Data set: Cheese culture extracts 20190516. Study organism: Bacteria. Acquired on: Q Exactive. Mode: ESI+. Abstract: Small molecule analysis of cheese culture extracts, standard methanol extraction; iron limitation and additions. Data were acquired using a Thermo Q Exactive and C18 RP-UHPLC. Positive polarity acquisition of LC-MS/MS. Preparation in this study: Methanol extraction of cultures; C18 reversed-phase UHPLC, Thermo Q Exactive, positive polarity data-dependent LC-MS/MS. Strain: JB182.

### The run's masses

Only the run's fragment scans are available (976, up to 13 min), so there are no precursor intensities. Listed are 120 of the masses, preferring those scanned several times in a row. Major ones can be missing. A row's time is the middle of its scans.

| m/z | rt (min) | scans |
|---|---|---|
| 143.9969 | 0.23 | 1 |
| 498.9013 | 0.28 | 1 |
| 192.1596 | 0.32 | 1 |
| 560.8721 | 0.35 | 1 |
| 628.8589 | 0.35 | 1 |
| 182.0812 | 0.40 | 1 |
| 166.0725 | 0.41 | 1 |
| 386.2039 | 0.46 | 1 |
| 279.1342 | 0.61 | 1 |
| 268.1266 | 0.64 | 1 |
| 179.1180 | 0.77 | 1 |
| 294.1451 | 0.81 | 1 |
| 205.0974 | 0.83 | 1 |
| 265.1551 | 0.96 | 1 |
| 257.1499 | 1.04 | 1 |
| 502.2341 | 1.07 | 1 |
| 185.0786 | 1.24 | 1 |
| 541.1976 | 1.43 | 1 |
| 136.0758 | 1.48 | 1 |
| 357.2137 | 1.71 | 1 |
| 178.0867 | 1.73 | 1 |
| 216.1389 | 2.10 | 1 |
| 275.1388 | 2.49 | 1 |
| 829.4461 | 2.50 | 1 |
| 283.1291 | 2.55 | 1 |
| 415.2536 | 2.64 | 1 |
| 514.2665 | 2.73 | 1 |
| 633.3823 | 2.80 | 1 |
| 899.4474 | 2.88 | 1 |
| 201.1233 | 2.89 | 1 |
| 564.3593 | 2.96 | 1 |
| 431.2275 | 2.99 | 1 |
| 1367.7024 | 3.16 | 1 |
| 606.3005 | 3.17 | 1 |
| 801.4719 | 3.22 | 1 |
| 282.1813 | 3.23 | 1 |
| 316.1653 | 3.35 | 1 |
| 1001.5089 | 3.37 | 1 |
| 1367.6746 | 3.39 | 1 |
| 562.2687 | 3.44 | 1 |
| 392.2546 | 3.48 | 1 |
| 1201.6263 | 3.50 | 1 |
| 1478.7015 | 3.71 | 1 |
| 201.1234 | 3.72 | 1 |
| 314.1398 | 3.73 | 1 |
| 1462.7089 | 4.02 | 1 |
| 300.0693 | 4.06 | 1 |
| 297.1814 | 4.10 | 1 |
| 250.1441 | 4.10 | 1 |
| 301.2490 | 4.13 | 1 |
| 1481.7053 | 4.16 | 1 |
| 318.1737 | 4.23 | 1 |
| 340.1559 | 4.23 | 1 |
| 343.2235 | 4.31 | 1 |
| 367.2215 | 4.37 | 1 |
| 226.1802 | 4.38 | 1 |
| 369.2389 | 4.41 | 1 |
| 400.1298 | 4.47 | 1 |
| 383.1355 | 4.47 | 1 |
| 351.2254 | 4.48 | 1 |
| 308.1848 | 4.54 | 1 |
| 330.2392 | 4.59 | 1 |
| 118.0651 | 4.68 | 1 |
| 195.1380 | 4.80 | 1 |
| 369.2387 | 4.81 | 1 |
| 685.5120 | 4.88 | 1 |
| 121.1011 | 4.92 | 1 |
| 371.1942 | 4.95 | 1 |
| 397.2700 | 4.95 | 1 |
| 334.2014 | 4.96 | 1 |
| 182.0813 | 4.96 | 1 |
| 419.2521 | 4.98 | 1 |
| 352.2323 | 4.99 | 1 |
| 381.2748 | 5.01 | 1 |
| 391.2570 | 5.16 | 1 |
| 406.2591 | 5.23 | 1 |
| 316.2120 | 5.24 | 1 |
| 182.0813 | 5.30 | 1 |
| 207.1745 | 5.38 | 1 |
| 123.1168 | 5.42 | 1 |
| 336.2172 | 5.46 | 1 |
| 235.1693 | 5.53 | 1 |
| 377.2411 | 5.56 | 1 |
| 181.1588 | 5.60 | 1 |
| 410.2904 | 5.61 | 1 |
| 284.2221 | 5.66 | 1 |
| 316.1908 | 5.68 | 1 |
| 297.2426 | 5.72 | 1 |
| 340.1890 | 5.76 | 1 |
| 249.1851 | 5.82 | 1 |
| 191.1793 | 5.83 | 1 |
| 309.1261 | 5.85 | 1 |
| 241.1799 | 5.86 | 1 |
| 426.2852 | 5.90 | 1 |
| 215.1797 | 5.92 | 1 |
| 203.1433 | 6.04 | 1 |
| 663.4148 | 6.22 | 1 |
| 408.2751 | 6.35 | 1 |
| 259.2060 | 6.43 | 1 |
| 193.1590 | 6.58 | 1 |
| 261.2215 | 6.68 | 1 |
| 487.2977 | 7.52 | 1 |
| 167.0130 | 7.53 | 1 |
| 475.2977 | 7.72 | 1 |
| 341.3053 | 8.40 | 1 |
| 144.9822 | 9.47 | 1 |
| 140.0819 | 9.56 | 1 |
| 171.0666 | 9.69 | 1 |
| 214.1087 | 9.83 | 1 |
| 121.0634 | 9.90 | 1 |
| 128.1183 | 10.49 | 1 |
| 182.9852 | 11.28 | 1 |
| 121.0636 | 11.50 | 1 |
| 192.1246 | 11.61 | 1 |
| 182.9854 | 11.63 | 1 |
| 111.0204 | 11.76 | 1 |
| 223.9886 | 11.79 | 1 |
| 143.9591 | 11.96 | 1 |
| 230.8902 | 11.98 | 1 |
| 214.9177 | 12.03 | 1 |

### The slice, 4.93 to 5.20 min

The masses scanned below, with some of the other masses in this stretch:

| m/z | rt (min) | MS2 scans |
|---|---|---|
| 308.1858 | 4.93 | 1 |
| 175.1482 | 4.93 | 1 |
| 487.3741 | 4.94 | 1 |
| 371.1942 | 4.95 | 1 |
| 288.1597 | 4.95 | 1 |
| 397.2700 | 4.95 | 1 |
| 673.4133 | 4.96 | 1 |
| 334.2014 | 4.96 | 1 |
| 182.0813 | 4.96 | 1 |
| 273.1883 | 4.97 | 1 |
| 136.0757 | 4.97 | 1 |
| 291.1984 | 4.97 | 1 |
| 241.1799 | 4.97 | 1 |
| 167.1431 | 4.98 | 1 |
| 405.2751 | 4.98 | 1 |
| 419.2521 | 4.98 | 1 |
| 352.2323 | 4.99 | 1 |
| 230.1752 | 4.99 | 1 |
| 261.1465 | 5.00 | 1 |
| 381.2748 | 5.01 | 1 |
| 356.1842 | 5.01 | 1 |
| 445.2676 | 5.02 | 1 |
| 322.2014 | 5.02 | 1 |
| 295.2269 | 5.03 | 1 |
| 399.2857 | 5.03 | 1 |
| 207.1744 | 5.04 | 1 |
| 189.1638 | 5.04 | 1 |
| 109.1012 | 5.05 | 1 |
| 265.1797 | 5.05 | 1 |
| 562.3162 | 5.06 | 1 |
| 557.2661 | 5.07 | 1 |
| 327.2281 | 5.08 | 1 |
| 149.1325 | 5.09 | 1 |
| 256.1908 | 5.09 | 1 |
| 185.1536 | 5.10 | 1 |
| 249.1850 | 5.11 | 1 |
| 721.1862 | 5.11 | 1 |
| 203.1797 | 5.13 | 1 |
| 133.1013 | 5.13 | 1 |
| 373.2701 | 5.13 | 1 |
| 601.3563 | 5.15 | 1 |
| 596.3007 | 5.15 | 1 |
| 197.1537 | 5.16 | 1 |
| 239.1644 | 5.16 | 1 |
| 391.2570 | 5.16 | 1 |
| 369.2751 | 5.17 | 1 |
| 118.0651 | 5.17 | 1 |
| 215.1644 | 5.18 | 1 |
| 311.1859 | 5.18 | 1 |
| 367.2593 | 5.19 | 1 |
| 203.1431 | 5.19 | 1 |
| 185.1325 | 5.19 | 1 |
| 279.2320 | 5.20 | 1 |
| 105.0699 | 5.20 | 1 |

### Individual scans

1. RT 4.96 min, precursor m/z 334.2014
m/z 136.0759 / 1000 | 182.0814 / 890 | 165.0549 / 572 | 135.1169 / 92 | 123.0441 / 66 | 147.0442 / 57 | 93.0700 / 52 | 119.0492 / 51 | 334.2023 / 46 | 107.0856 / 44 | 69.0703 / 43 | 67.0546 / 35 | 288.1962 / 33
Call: Ion C19H28NO4+, likely [M+H]+ of C19H27NO4; structure open. Confidence 0.98.
Assigned peaks:
  69.0703 C5H9+
  93.0700 C7H9+
  107.0856 C8H11+
  119.0492 C8H7O+
  123.0441 C7H7O2+
  135.1169 C10H15+
  136.0759 C8H10NO+
  147.0442 C9H7O2+
  165.0549 C9H9O3+
  182.0814 C9H12NO3+
  334.2023 C19H28NO4+ (precursor)

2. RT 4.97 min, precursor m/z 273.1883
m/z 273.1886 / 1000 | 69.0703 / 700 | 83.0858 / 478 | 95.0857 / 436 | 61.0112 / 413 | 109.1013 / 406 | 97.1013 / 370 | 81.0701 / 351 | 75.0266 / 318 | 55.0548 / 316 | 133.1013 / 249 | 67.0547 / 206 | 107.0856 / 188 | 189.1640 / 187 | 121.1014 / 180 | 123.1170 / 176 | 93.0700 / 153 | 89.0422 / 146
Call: Ion formula probably C15H29O2S+. Another ion of the same compound would help confirm this. Confidence 0.59.
Assigned peaks:
  55.0548 C4H7+
  61.0112 C2H5S+
  67.0547 C5H7+
  69.0703 C5H9+
  75.0266 C3H7S+
  81.0701 C6H9+
  83.0858 C6H11+
  89.0422 C4H9S+
  93.0700 C7H9+
  95.0857 C7H11+
  97.1013 C7H13+
  107.0856 C8H11+
  109.1013 C8H13+
  121.1014 C9H13+
  123.1170 C9H15+
  133.1013 C10H13+
  189.1640 C14H21+
  273.1886 C15H29O2S+ (precursor)

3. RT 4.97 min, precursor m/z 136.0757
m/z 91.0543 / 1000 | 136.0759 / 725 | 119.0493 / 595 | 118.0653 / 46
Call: Composition C8H10NO+; not identified further. Possibly formed in the source. Confidence 1.00.
Assigned peaks:
  91.0543 C7H7+
  118.0653 C8H8N+
  119.0493 C8H7O+
  136.0759 C8H10NO+ (precursor)

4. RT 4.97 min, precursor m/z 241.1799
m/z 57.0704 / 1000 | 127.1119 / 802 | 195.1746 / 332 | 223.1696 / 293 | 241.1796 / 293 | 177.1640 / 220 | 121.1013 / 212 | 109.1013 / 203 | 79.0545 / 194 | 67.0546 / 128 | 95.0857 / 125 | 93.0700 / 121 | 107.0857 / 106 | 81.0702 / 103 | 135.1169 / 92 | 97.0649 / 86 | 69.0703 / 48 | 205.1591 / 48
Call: Composition C14H25O3+; not identified further. Confidence 0.99.
Assigned peaks:
  57.0704 C4H9+
  67.0546 C5H7+
  69.0703 C5H9+
  79.0545 C6H7+
  81.0702 C6H9+
  93.0700 C7H9+
  95.0857 C7H11+
  97.0649 C6H9O+
  107.0857 C8H11+
  109.1013 C8H13+
  121.1013 C9H13+
  127.1119 C8H15O+
  135.1169 C10H15+
  177.1640 C13H21+
  195.1746 C13H23O+
  205.1591 C14H21O+
  223.1696 C14H23O2+
  241.1796 C14H25O3+ (precursor)

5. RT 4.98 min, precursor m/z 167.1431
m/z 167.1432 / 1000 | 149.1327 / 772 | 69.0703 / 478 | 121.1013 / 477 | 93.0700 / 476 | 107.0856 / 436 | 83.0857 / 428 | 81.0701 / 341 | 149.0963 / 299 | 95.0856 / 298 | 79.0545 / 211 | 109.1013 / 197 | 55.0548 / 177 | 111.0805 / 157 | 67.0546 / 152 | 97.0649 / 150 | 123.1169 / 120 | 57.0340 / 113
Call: Composition C11H19O+; not identified further. Confidence 1.00.
Assigned peaks:
  55.0548 C4H7+
  57.0340 C3H5O+
  67.0546 C5H7+
  69.0703 C5H9+
  79.0545 C6H7+
  81.0701 C6H9+
  83.0857 C6H11+
  93.0700 C7H9+
  95.0856 C7H11+
  97.0649 C6H9O+
  107.0856 C8H11+
  109.1013 C8H13+
  111.0805 C7H11O+
  121.1013 C9H13+
  123.1169 C9H15+
  149.1327 C11H17+
  167.1432 C11H19O+ (precursor)

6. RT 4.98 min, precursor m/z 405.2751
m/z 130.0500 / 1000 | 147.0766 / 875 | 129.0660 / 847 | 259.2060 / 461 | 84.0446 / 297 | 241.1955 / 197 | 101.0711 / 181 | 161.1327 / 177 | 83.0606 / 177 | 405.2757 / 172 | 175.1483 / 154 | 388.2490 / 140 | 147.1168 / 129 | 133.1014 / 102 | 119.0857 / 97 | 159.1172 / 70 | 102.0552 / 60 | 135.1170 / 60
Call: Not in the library, but it fragments like FA 20:4 amide of glutamine offset by -28.0313 = -C2H4. That gives C23H36N2O4 ([M+H]+). Suggests C2H4 fewer (chain two carbons shorter). Treat the relationship as a lead only.
Assigned peaks:
  83.0606 C4H7N2+
  84.0446 C4H6NO+
  101.0711 C4H9N2O+
  102.0552 C4H8NO2+
  119.0857 C9H11+
  129.0660 C5H9N2O2+
  130.0500 C5H8NO3+
  133.1014 C10H13+
  135.1170 C10H15+
  147.0766 C5H11N2O3+
  147.1168 C11H15+
  159.1172 C12H15+
  161.1327 C12H17+
  175.1483 C13H19+
  241.1955 C18H25+
  259.2060 C18H27O+
  405.2757 C23H37N2O4+ (precursor)

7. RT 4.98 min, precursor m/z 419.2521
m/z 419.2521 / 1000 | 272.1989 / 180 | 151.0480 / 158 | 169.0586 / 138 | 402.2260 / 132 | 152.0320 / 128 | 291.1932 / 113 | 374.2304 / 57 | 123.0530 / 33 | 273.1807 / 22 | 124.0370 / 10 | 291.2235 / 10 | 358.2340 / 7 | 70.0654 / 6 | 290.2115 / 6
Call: Ion C21H36N2NaO5+, likely [M+Na]+ of C21H36N2O5; structure open. Confidence 0.99.
Assigned peaks:
  123.0530 C4H8N2NaO+
  124.0370 C4H7NNaO2+
  151.0480 C5H8N2NaO2+
  152.0320 C5H7NNaO3+
  169.0586 C5H10N2NaO3+
  272.1989 C16H27NNaO+
  273.1807 C13H25N2O4+
  291.1932 C16H28NaO3+
  374.2304 C20H33NNaO4+
  402.2260 C21H33NNaO5+
  419.2521 C21H36N2NaO5+ (precursor)

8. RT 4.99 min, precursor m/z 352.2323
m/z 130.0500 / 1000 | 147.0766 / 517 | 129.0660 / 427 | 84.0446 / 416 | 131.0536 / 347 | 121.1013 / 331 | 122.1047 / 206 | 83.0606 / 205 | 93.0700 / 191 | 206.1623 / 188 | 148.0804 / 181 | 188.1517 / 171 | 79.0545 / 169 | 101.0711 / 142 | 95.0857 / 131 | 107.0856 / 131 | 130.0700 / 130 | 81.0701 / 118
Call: Low-mass fragments fit 147.0766 C5H11N2O3+, 130.0500 C5H8NO3+, 129.0660 C5H9N2O2+, 121.1013 C9H13+, 107.0856 C8H11+, 101.0711 C4H9N2O+, 95.0857 C7H11+, 93.0700 C7H9+, 84.0446 C4H6NO+, 83.0606 C4H7N2+, 81.0701 C6H9+, 79.0545 C6H7+. No confident formula. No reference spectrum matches.

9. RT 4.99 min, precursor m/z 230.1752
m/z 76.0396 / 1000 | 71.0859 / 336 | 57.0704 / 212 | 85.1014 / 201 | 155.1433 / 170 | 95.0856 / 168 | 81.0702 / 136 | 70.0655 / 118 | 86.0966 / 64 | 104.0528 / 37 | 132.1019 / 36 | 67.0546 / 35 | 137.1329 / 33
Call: [M+H]+ of Gly-C10:0 (C12H23NO3); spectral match. CCCCCCCCCC(=O)NCC(=O)O.
Assigned peaks:
  57.0704 C4H9+
  67.0546 C5H7+
  71.0859 C5H11+
  76.0396 C2H6NO2+
  81.0702 C6H9+
  85.1014 C6H13+
  95.0856 C7H11+
  137.1329 C10H17+
  155.1433 C10H19O+

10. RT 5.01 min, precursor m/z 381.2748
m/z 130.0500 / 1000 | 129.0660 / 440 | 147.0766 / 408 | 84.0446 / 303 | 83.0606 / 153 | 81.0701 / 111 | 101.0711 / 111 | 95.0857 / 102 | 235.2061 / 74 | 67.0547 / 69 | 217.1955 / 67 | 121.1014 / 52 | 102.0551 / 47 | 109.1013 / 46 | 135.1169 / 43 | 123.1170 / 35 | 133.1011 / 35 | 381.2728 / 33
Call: Composition C21H37N2O4+; not identified further. Confidence 0.98.
Assigned peaks:
  67.0547 C5H7+
  81.0701 C6H9+
  83.0606 C4H7N2+
  84.0446 C4H6NO+
  95.0857 C7H11+
  101.0711 C4H9N2O+
  102.0551 C4H8NO2+
  109.1013 C8H13+
  121.1014 C9H13+
  129.0660 C5H9N2O2+
  130.0500 C5H8NO3+
  135.1169 C10H15+
  147.0766 C5H11N2O3+
  217.1955 C16H25+
  235.2061 C16H27O+
  381.2728 C21H37N2O4+ (precursor)

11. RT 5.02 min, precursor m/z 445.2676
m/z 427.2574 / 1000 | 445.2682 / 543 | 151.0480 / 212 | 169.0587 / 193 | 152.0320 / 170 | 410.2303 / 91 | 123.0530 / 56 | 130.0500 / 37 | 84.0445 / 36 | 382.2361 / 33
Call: Ion C23H38N2NaO5+, likely [M+Na]+ of C23H38N2O5; structure open. Confidence 0.99.
Assigned peaks:
  123.0530 C4H8N2NaO+
  151.0480 C5H8N2NaO2+
  152.0320 C5H7NNaO3+
  169.0587 C5H10N2NaO3+
  427.2574 C23H36N2NaO4+
  445.2682 C23H38N2NaO5+ (precursor)

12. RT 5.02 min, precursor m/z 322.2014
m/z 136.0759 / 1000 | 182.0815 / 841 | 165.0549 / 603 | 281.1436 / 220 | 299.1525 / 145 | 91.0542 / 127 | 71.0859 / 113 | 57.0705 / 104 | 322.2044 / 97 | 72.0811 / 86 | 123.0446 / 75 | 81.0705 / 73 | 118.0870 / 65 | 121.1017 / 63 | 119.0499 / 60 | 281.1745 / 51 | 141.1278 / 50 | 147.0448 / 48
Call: C18H27NO4, [M+H]+: Tyr-C9:0 or an isomer (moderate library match). CCCCCCCCC(=O)NC(Cc1ccc(O)cc1)C(=O)O.
Assigned peaks:
  57.0705 C4H9+
  71.0859 C5H11+
  81.0705 C6H9+
  91.0542 C7H7+
  119.0499 C8H7O+
  123.0446 C7H7O2+
  136.0759 C8H10NO+
  141.1278 C9H17O+
  147.0448 C9H7O2+
  165.0549 C9H9O3+
  182.0815 C9H12NO3+
  322.2044 C18H28NO4+ (precursor)

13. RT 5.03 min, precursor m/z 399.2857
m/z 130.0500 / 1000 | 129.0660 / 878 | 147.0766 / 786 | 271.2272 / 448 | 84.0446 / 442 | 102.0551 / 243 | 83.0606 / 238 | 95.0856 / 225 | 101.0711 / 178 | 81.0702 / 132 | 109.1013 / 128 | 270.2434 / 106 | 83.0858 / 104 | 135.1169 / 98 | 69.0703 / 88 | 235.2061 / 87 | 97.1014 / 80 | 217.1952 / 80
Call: Ion C21H39N2O5+, likely [M+H]+ of C21H38N2O5; structure open. Confidence 0.98.
Structure candidates for C21H38N2O5 [M+H]+, most likely first:
  0.04 CCCCCCCC(=O)CCCCCCCC(=O)NC(CCC(N)=O)C(=O)O (in silico)
  0.03 CCCCCCCCC(=O)CCCCCCC(=O)NC(CCC(N)=O)C(=O)O (in silico)
  0.03 CCCCCC(=O)CCCCCCCCCC(=O)NC(CCC(N)=O)C(=O)O (in silico)
  0.90 something else
Assigned peaks:
  69.0703 C5H9+
  81.0702 C6H9+
  83.0606 C4H7N2+
  83.0858 C6H11+
  84.0446 C4H6NO+
  95.0856 C7H11+
  97.1014 C7H13+
  101.0711 C4H9N2O+
  102.0551 C4H8NO2+
  109.1013 C8H13+
  129.0660 C5H9N2O2+
  130.0500 C5H8NO3+
  135.1169 C10H15+
  147.0766 C5H11N2O3+
  217.1952 C16H25+
  235.2061 C16H27O+
  270.2434 C16H32NO2+
  271.2272 C16H31O3+

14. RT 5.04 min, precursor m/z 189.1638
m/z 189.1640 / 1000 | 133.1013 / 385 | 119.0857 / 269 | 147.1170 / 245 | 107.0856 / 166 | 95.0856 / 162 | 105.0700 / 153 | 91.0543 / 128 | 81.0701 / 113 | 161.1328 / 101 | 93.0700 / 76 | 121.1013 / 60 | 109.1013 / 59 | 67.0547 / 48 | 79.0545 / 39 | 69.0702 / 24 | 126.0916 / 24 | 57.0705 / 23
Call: Composition C14H21+; not identified further. Confidence 1.00.
Assigned peaks:
  57.0705 C4H9+
  67.0547 C5H7+
  69.0702 C5H9+
  79.0545 C6H7+
  81.0701 C6H9+
  91.0543 C7H7+
  93.0700 C7H9+
  95.0856 C7H11+
  105.0700 C8H9+
  107.0856 C8H11+
  109.1013 C8H13+
  119.0857 C9H11+
  121.1013 C9H13+
  133.1013 C10H13+
  147.1170 C11H15+
  161.1328 C12H17+
  189.1640 C14H21+ (precursor)

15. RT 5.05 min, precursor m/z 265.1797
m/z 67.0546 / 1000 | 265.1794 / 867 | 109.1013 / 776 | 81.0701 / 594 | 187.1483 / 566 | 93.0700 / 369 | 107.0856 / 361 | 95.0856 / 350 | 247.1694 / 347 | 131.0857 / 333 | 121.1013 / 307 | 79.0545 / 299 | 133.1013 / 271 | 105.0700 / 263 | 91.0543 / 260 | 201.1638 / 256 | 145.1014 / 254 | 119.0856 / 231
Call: Composition C16H25O3+; not identified further. Confidence 1.00.
Assigned peaks:
  67.0546 C5H7+
  79.0545 C6H7+
  81.0701 C6H9+
  91.0543 C7H7+
  93.0700 C7H9+
  95.0856 C7H11+
  105.0700 C8H9+
  107.0856 C8H11+
  109.1013 C8H13+
  119.0856 C9H11+
  121.1013 C9H13+
  131.0857 C10H11+
  133.1013 C10H13+
  145.1014 C11H13+
  187.1483 C14H19+
  201.1638 C15H21+
  247.1694 C16H23O2+
  265.1794 C16H25O3+ (precursor)

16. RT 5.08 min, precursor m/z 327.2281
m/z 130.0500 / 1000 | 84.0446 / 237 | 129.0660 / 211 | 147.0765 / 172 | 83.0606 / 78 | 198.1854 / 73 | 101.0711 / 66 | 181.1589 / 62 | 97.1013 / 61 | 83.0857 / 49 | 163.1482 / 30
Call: Composition C17H31N2O4+; not identified further. Confidence 1.00.
Assigned peaks:
  83.0606 C4H7N2+
  83.0857 C6H11+
  84.0446 C4H6NO+
  97.1013 C7H13+
  101.0711 C4H9N2O+
  129.0660 C5H9N2O2+
  130.0500 C5H8NO3+
  147.0765 C5H11N2O3+
  181.1589 C12H21O+
  198.1854 C12H24NO+

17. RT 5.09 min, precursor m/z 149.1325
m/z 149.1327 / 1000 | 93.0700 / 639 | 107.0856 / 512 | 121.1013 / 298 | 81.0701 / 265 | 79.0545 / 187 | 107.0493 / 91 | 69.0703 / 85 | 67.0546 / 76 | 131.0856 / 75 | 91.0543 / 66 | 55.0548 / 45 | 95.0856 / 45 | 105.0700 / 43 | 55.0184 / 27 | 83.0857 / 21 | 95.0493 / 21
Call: Composition C11H17+; not identified further. Confidence 1.00.
Assigned peaks:
  55.0548 C4H7+
  67.0546 C5H7+
  69.0703 C5H9+
  79.0545 C6H7+
  81.0701 C6H9+
  91.0543 C7H7+
  93.0700 C7H9+
  95.0856 C7H11+
  105.0700 C8H9+
  107.0856 C8H11+
  121.1013 C9H13+
  149.1327 C11H17+ (precursor)

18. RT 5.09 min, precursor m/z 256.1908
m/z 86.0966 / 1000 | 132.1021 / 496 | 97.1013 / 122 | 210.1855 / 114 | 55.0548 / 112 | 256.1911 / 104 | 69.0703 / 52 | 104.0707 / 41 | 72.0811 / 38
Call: Ion C14H26NO3+, likely [M+H]+ of C14H25NO3; structure open. Confidence 0.82. Class: Carboxylic acids and derivatives.
Assigned peaks:
  55.0548 C4H7+
  69.0703 C5H9+
  86.0966 C5H12N+
  97.1013 C7H13+
  104.0707 C4H10NO2+
  132.1021 C6H14NO2+
  210.1855 C13H24NO+
  256.1911 C14H26NO3+ (precursor)

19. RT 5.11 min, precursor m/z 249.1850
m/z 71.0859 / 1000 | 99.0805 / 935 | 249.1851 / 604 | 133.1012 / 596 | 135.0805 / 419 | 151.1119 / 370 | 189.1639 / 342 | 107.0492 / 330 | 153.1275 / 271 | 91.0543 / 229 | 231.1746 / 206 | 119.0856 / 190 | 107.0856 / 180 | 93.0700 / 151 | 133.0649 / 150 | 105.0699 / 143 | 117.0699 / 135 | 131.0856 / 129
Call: A weak lead: FA 16:3;O, C16H26O3, [M+H-H2O]+. Confidence 0.67.
Assigned peaks:
  71.0859 C5H11+
  91.0543 C7H7+
  93.0700 C7H9+
  99.0805 C6H11O+
  105.0699 C8H9+
  107.0492 C7H7O+
  107.0856 C8H11+
  117.0699 C9H9+
  119.0856 C9H11+
  131.0856 C10H11+
  133.0649 C9H9O+
  133.1012 C10H13+
  135.0805 C9H11O+
  151.1119 C10H15O+
  153.1275 C10H17O+
  189.1639 C14H21+
  231.1746 C16H23O+
  249.1851 C16H25O2+ (precursor)

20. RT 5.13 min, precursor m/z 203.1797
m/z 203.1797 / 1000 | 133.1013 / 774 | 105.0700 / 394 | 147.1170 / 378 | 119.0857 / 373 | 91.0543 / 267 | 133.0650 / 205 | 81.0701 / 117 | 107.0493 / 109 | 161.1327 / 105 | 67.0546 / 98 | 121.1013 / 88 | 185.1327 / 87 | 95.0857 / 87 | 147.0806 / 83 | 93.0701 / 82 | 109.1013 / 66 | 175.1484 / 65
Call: Composition C15H23+; not identified further. Confidence 1.00.
Assigned peaks:
  67.0546 C5H7+
  81.0701 C6H9+
  91.0543 C7H7+
  93.0701 C7H9+
  95.0857 C7H11+
  105.0700 C8H9+
  109.1013 C8H13+
  119.0857 C9H11+
  121.1013 C9H13+
  133.1013 C10H13+
  147.1170 C11H15+
  161.1327 C12H17+
  175.1484 C13H19+
  203.1797 C15H23+ (precursor)

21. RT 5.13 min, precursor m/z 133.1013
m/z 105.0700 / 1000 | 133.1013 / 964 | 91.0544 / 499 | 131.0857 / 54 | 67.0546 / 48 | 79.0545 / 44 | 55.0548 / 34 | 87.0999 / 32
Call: Composition C10H13+; not identified further. Confidence 1.00.
Assigned peaks:
  67.0546 C5H7+
  79.0545 C6H7+
  91.0544 C7H7+
  105.0700 C8H9+
  133.1013 C10H13+ (precursor)

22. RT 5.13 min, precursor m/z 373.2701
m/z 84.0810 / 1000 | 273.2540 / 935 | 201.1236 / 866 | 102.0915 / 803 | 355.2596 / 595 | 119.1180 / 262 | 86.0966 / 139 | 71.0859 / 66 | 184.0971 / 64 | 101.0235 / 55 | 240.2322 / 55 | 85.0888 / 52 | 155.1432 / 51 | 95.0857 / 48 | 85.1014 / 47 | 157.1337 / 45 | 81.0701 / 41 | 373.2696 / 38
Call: Ion C19H37N2O5+, likely [M+H]+ of C19H36N2O5; structure open. Confidence 0.99.
Structure candidates for C19H36N2O5 [M+H]+, most likely first:
  0.17 CCCCCCCCCC(=O)NCCCCCN(O)C(=O)CCC(=O)O (in silico)
  0.83 something else
Assigned peaks:
  71.0859 C5H11+
  81.0701 C6H9+
  84.0810 C5H10N+
  85.1014 C6H13+
  86.0966 C5H12N+
  95.0857 C7H11+
  101.0235 C4H5O3+
  102.0915 C5H12NO+
  119.1180 C5H15N2O+
  155.1432 C10H19O+
  157.1337 C8H17N2O+
  184.0971 C9H14NO3+
  201.1236 C9H17N2O3+
  240.2322 C15H30NO+
  273.2540 C15H33N2O2+
  355.2596 C19H35N2O4+
  373.2696 C19H37N2O5+ (precursor)

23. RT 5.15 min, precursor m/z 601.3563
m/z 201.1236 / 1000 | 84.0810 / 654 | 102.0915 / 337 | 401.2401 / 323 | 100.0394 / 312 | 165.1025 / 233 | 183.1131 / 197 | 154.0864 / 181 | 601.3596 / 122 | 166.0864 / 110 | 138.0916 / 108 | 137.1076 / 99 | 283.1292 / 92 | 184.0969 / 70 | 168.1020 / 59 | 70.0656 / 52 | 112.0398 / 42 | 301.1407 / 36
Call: [M+H]+, C27H48N6O9, O=C1CCC(=O)N(O)CCCCCNC(=O)CCC(=O)N(O)CCCCCNC(=O)CCC(=O)N(O)CCCCCN1, deferrioxamine E [level 2].
Assigned peaks:
  70.0656 C4H8N+
  84.0810 C5H10N+
  100.0394 C4H6NO2+
  102.0915 C5H12NO+
  112.0398 C5H6NO2+
  137.1076 C8H13N2+
  138.0916 C8H12NO+
  154.0864 C8H12NO2+
  165.1025 C9H13N2O+
  166.0864 C9H12NO2+
  168.1020 C9H14NO2+
  183.1131 C9H15N2O2+
  184.0969 C9H14NO3+
  201.1236 C9H17N2O3+
  283.1292 C13H19N2O5+
  401.2401 C18H33N4O6+
  601.3596 C27H49N6O9+ (precursor)

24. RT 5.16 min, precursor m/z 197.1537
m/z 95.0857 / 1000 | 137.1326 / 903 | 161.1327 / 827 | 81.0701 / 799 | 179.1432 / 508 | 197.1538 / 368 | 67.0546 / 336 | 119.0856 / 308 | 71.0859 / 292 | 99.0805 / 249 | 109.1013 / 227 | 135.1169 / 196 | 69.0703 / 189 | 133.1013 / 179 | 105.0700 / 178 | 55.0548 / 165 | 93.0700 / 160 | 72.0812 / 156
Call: Composition C12H21O2+; not identified further. Confidence 1.00.
Assigned peaks:
  55.0548 C4H7+
  67.0546 C5H7+
  69.0703 C5H9+
  71.0859 C5H11+
  81.0701 C6H9+
  93.0700 C7H9+
  95.0857 C7H11+
  99.0805 C6H11O+
  105.0700 C8H9+
  109.1013 C8H13+
  119.0856 C9H11+
  133.1013 C10H13+
  135.1169 C10H15+
  137.1326 C10H17+
  161.1327 C12H17+
  179.1432 C12H19O+
  197.1538 C12H21O2+ (precursor)

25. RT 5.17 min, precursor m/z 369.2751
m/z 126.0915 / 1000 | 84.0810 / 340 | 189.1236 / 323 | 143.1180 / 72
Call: Ion C20H37N2O4+, likely [M+H]+ of C20H36N2O4; structure open. Confidence 0.87.
Assigned peaks:
  84.0810 C5H10N+
  126.0915 C7H12NO+
  143.1180 C7H15N2O+
  189.1236 C8H17N2O3+

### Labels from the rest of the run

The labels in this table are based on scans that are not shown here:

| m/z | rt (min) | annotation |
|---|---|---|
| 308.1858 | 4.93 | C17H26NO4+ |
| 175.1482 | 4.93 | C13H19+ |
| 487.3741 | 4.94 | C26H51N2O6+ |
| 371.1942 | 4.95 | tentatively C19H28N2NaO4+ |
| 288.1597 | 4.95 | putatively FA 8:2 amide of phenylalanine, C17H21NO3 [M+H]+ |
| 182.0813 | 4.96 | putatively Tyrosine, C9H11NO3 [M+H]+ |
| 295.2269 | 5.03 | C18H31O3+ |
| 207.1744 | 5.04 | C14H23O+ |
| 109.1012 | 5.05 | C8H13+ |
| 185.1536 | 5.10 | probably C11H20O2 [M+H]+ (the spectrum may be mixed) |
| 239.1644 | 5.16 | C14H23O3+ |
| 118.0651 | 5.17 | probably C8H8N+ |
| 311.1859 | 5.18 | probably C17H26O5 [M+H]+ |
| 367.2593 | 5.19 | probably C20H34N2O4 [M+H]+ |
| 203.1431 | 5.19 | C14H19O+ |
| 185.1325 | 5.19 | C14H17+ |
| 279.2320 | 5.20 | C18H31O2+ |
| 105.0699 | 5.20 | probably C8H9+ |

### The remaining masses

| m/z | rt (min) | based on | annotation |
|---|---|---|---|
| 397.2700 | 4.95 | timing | probably [M+H]+ of the molecule that gives 419.2521 (C21H36N2O5) |
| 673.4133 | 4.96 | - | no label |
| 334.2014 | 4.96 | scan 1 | probably C19H27NO4 [M+H]+ |
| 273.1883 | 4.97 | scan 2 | tentatively C15H29O2S+ |
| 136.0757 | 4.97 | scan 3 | C8H10NO+ |
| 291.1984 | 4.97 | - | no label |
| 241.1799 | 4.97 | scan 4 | C14H25O3+ |
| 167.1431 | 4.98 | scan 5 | C11H19O+ |
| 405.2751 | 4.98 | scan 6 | probably C23H36N2O4 [M+H]+ |
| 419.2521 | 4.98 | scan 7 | probably C21H36N2O5 [M+Na]+ |
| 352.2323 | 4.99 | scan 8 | no label |
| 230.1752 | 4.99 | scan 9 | putatively Gly-C10:0, C12H23NO3 [M+H]+ |
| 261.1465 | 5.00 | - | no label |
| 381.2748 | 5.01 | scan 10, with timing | probably [M+H-H2O]+ of the molecule that gives 399.2857 (C21H38N2O5) |
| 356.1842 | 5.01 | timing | probably [M+Na]+ of the molecule that gives 334.2014 (C19H27NO4) |
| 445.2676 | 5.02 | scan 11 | probably C23H38N2O5 [M+Na]+ |
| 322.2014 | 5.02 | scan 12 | tentatively Tyr-C9:0 or an isomer, C18H27NO4 [M+H]+ |
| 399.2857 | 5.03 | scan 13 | probably C21H38N2O5 [M+H]+ |
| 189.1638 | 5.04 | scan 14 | C14H21+ |
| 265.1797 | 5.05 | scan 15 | C16H25O3+ |
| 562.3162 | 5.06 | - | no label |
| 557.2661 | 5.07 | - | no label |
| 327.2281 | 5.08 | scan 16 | C17H31N2O4+ |
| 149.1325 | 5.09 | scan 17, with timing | probably [M+H-2H2O]+ of the molecule that gives 185.1536 (C11H20O2) |
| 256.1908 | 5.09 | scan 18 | probably C14H25NO3 [M+H]+ |
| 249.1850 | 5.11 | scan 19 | tentatively FA 16:3;O, C16H26O3 [M+H-H2O]+ |
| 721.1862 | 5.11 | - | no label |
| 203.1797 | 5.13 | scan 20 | C15H23+ |
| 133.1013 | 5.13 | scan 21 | C10H13+ |
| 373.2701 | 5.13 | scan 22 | probably C19H36N2O5 [M+H]+ |
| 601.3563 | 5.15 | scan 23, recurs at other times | putatively deferrioxamine E, C27H48N6O9 [M+H]+ (perhaps background, or a peak's tail) |
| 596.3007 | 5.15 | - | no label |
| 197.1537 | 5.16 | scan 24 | C12H21O2+ |
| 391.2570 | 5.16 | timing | probably [M+Na]+ of the molecule that gives 369.2751 (C20H36N2O4) |
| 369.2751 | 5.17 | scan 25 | probably C20H36N2O4 [M+H]+ |
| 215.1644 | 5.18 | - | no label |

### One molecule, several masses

- At 4.96 min, 2 masses probably come from one molecule, C19H27NO4: 334.2014 [M+H]+ and 356.1842 [M+Na]+.
- At 4.98 min, 2 masses probably come from one molecule, C21H36N2O5: 419.2521 [M+Na]+ and 397.2700 [M+H]+.
- At 5.03 min, 2 masses probably come from one molecule, C21H38N2O5: 399.2857 [M+H]+ and 381.2748 [M+H-H2O]+.
- At 5.10 min, 2 masses probably come from one molecule, C11H20O2: 185.1536 [M+H]+ and 149.1325 [M+H-2H2O]+.
- At 5.17 min, 2 masses probably come from one molecule, C20H36N2O4: 369.2751 [M+H]+ and 391.2570 [M+Na]+.